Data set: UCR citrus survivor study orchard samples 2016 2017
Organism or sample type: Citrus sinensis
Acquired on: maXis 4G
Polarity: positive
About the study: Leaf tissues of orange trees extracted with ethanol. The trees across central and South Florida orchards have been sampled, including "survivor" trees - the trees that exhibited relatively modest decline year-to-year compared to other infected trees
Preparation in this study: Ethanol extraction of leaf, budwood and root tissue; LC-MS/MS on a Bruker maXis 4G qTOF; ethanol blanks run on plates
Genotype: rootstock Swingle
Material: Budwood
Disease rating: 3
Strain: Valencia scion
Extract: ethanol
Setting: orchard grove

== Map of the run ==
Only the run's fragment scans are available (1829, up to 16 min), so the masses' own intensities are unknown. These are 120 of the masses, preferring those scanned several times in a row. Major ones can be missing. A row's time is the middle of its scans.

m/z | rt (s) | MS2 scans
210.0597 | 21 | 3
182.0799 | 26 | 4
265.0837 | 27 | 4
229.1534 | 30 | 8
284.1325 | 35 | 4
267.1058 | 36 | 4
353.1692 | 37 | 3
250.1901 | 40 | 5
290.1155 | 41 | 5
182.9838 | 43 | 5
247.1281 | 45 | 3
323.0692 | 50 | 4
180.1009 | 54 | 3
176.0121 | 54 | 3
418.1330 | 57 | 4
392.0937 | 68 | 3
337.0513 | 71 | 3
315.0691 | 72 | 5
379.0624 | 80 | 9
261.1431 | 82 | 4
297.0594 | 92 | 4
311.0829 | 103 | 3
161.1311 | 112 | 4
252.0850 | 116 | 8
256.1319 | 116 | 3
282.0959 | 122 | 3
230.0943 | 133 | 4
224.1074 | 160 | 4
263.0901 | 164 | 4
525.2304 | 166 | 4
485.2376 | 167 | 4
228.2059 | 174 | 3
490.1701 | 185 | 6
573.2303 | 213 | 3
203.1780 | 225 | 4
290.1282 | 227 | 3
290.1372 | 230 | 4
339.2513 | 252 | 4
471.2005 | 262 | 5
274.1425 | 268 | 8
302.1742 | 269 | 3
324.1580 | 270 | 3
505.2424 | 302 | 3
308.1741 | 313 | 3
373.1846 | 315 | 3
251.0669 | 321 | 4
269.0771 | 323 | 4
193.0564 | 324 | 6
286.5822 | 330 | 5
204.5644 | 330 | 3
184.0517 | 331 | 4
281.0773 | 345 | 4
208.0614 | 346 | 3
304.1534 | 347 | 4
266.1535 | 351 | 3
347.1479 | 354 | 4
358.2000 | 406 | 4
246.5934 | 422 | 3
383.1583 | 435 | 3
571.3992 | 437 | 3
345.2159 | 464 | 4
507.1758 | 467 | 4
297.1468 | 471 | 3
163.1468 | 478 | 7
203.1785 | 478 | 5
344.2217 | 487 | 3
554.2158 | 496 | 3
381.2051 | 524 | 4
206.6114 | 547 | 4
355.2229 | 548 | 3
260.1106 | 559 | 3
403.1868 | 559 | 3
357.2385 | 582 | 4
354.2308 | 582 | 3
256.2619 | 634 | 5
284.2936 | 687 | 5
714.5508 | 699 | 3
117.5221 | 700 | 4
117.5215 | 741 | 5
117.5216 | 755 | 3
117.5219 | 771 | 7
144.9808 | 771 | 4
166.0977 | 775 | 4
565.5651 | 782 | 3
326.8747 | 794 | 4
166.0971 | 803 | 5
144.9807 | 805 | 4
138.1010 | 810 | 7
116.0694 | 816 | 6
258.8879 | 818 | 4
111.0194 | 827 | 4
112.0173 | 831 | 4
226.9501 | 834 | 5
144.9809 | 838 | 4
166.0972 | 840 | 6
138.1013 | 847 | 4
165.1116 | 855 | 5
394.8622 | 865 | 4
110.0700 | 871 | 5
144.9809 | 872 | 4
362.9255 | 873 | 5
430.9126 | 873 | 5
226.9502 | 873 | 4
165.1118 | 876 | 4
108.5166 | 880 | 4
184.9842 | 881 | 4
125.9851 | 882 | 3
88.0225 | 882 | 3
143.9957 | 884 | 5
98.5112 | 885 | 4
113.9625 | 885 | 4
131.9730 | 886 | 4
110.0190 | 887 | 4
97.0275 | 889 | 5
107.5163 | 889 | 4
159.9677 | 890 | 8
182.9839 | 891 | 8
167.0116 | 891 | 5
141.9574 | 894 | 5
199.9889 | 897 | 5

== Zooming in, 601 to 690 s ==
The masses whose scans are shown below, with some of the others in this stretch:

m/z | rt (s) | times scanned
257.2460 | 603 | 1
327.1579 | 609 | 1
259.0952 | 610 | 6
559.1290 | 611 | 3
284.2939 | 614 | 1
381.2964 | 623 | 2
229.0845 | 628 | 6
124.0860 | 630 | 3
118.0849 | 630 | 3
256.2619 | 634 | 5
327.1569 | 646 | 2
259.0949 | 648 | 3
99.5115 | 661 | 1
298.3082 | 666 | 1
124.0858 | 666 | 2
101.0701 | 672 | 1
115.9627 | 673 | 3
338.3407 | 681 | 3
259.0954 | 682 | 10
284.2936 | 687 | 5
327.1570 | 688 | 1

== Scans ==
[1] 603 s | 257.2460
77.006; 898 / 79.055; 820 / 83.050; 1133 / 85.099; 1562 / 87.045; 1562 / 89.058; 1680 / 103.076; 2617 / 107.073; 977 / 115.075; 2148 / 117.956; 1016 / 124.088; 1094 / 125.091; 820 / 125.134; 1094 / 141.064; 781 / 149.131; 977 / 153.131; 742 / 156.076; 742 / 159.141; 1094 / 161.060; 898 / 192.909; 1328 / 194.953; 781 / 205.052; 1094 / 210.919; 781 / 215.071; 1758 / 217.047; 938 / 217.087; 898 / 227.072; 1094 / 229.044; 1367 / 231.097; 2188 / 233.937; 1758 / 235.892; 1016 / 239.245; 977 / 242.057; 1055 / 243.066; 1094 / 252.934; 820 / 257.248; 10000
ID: Tentative composition C16H33O2+. This scan alone may not settle the call.

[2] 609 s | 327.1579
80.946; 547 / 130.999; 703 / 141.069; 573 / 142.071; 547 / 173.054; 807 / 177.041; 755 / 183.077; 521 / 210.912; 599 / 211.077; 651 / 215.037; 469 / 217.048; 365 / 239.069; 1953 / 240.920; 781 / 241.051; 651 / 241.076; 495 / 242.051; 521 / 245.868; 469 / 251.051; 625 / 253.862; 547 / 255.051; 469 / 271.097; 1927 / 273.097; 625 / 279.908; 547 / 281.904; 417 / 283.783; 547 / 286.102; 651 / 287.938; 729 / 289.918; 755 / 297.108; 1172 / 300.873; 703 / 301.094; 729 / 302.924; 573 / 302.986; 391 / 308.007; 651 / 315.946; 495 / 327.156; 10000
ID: Tentative composition C20H23O4+.

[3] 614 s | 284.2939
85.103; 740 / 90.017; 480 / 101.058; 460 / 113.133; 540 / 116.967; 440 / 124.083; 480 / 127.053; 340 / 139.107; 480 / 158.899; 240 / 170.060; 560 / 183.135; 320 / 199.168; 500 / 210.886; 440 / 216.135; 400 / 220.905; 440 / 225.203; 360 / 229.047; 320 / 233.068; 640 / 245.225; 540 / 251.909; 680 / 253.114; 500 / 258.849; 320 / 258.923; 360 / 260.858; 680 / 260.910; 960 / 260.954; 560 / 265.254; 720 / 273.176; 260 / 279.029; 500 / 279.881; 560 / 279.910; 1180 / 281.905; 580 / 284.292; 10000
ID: Tentative composition C18H38NO+.

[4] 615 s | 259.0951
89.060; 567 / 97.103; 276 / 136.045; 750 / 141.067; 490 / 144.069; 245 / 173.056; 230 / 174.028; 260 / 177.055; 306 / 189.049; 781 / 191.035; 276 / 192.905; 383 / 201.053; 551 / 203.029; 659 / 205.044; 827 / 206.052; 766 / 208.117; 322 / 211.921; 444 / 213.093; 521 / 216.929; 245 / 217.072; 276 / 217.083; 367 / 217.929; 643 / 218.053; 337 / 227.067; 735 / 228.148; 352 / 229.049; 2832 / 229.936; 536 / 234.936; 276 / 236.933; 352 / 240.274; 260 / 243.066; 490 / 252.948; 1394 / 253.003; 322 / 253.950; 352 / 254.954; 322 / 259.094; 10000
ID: Tentative composition C15H15O4+.

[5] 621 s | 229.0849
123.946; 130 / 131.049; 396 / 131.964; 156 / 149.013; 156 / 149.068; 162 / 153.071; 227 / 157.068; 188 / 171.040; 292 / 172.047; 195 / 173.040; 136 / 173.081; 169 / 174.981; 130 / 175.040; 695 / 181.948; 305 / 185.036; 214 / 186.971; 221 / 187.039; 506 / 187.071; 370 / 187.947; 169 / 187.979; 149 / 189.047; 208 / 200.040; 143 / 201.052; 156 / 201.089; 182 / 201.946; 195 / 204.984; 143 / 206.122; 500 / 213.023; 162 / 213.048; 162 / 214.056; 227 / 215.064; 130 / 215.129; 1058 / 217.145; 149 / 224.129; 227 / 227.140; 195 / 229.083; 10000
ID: Ion formula C14H13O3+; adduct and structure open. This scan alone may not settle the call.

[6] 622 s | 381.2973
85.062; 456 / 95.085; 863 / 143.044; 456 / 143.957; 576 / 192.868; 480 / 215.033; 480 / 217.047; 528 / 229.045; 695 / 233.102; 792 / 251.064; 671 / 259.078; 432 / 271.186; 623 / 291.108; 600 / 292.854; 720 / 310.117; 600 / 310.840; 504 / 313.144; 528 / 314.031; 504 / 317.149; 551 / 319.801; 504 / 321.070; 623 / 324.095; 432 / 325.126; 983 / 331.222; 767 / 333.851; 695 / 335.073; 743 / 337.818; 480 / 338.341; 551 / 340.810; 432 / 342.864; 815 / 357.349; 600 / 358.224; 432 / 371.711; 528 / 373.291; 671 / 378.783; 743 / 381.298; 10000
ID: Tentative composition C21H42NaO4+. Another ion of the same compound would help confirm this.

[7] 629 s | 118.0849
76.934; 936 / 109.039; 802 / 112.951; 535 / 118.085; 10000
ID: Likely inorganic or metal-containing ion. This scan alone may not settle the call. Confidence 0.72.

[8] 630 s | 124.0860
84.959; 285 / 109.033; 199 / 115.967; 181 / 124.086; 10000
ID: Tentative composition C6H10N3+. This scan alone may not settle the call.

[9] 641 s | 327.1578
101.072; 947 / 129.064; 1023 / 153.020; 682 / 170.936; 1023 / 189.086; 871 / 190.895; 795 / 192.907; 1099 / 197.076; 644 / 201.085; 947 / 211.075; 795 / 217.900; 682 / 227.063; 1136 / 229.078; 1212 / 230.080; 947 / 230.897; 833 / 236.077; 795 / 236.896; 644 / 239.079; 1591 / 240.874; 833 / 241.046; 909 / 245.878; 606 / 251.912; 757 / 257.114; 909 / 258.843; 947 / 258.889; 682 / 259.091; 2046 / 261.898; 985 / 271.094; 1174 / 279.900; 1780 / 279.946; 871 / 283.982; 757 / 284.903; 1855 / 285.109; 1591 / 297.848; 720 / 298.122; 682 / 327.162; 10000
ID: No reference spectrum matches. No formula scored well. Neutral losses: C3H6 to 285.109, C4H8 to 271.094.

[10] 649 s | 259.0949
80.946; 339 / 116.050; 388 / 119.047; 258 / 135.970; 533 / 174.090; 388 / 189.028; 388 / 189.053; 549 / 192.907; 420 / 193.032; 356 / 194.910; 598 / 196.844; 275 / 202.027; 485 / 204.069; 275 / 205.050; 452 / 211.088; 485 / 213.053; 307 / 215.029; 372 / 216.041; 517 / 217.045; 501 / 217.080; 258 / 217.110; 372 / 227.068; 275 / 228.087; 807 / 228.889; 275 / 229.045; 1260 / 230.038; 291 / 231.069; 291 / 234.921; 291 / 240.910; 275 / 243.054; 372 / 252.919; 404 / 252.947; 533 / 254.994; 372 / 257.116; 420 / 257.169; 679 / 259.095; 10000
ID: Ion formula C15H15O4+; adduct and structure open. This scan alone may not settle the call.

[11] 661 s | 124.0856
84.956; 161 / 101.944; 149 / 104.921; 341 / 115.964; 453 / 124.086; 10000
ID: Tentative composition C6H10N3+. This scan alone may not settle the call.

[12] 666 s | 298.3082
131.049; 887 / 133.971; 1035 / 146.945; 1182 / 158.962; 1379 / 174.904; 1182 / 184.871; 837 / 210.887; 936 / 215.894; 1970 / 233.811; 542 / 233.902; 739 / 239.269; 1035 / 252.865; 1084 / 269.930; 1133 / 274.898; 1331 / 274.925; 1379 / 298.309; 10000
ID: Ion formula C19H40NO+; adduct and structure open. This scan alone may not settle the call. Much of the strong signal is not assigned to this ion.

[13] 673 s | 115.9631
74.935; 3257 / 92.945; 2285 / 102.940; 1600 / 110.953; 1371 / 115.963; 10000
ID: Likely inorganic or metal-containing ion. This scan alone may not settle the call. Confidence 0.76.

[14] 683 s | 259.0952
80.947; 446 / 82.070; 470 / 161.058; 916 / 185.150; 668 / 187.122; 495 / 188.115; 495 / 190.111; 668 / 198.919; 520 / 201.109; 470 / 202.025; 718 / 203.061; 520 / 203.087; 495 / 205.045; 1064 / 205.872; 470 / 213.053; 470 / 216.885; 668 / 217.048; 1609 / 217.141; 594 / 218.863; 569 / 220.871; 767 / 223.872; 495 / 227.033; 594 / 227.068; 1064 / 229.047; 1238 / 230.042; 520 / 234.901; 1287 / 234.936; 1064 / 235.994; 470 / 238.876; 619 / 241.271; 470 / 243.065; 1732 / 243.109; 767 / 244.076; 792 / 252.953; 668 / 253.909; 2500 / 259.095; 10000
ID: Ion formula C15H15O4+; adduct and structure open. This scan alone may not settle the call.

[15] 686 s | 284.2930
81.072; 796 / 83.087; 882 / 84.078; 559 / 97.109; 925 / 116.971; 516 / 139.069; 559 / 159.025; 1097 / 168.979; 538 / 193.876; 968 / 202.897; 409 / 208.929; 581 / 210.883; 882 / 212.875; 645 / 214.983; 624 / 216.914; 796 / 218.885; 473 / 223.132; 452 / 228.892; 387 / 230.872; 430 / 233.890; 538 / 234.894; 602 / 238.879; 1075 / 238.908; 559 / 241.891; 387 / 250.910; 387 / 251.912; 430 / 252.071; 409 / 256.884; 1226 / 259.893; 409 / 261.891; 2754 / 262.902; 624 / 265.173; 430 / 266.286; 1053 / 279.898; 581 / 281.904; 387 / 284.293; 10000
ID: Tentative composition C18H38NO+. This scan alone may not settle the call.

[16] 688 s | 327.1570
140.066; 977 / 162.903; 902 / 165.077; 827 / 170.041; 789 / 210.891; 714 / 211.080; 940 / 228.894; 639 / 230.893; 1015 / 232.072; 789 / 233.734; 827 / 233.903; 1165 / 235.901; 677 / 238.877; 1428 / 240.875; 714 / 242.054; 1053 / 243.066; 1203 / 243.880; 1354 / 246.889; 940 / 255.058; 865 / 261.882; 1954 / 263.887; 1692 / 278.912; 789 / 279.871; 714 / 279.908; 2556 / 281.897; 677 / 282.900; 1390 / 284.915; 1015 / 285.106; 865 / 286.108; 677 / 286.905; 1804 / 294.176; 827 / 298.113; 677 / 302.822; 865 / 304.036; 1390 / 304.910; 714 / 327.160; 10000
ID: Tentative composition C20H23O4+. This scan alone may not settle the call. Much of the strong signal is not assigned to this ion.

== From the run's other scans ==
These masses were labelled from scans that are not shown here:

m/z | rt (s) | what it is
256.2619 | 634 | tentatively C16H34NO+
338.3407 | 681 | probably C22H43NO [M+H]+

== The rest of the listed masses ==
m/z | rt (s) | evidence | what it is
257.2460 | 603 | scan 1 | tentatively C16H33O2+
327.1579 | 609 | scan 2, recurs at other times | tentatively C20H23O4+ (perhaps background, or a peak's tail)
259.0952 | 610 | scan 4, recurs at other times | tentatively C15H15O4+ (perhaps background, or a peak's tail)
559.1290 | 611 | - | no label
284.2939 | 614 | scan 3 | tentatively C18H38NO+
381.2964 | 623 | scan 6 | tentatively C21H42NaO4+
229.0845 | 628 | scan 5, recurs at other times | probably C14H13O3+ (perhaps background, or a peak's tail)
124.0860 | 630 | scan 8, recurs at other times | tentatively C6H10N3+ (perhaps background, or a peak's tail)
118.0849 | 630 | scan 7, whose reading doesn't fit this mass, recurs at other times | no label (perhaps background, or a peak's tail)
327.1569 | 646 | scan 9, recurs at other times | no label (perhaps background, or a peak's tail)
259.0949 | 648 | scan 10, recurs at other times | probably C15H15O4+ (perhaps background, or a peak's tail)
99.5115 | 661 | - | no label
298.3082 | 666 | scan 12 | probably C19H40NO+ (the spectrum may be mixed)
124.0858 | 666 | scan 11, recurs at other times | tentatively C6H10N3+ (perhaps background, or a peak's tail)
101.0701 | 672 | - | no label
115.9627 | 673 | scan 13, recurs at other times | probably an inorganic or metal-containing ion (perhaps background, or a peak's tail)
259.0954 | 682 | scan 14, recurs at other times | probably C15H15O4+ (perhaps background, or a peak's tail)
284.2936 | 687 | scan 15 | tentatively C18H38NO+
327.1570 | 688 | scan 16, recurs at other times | tentatively C20H23O4+ (the spectrum may be mixed) (perhaps background, or a peak's tail)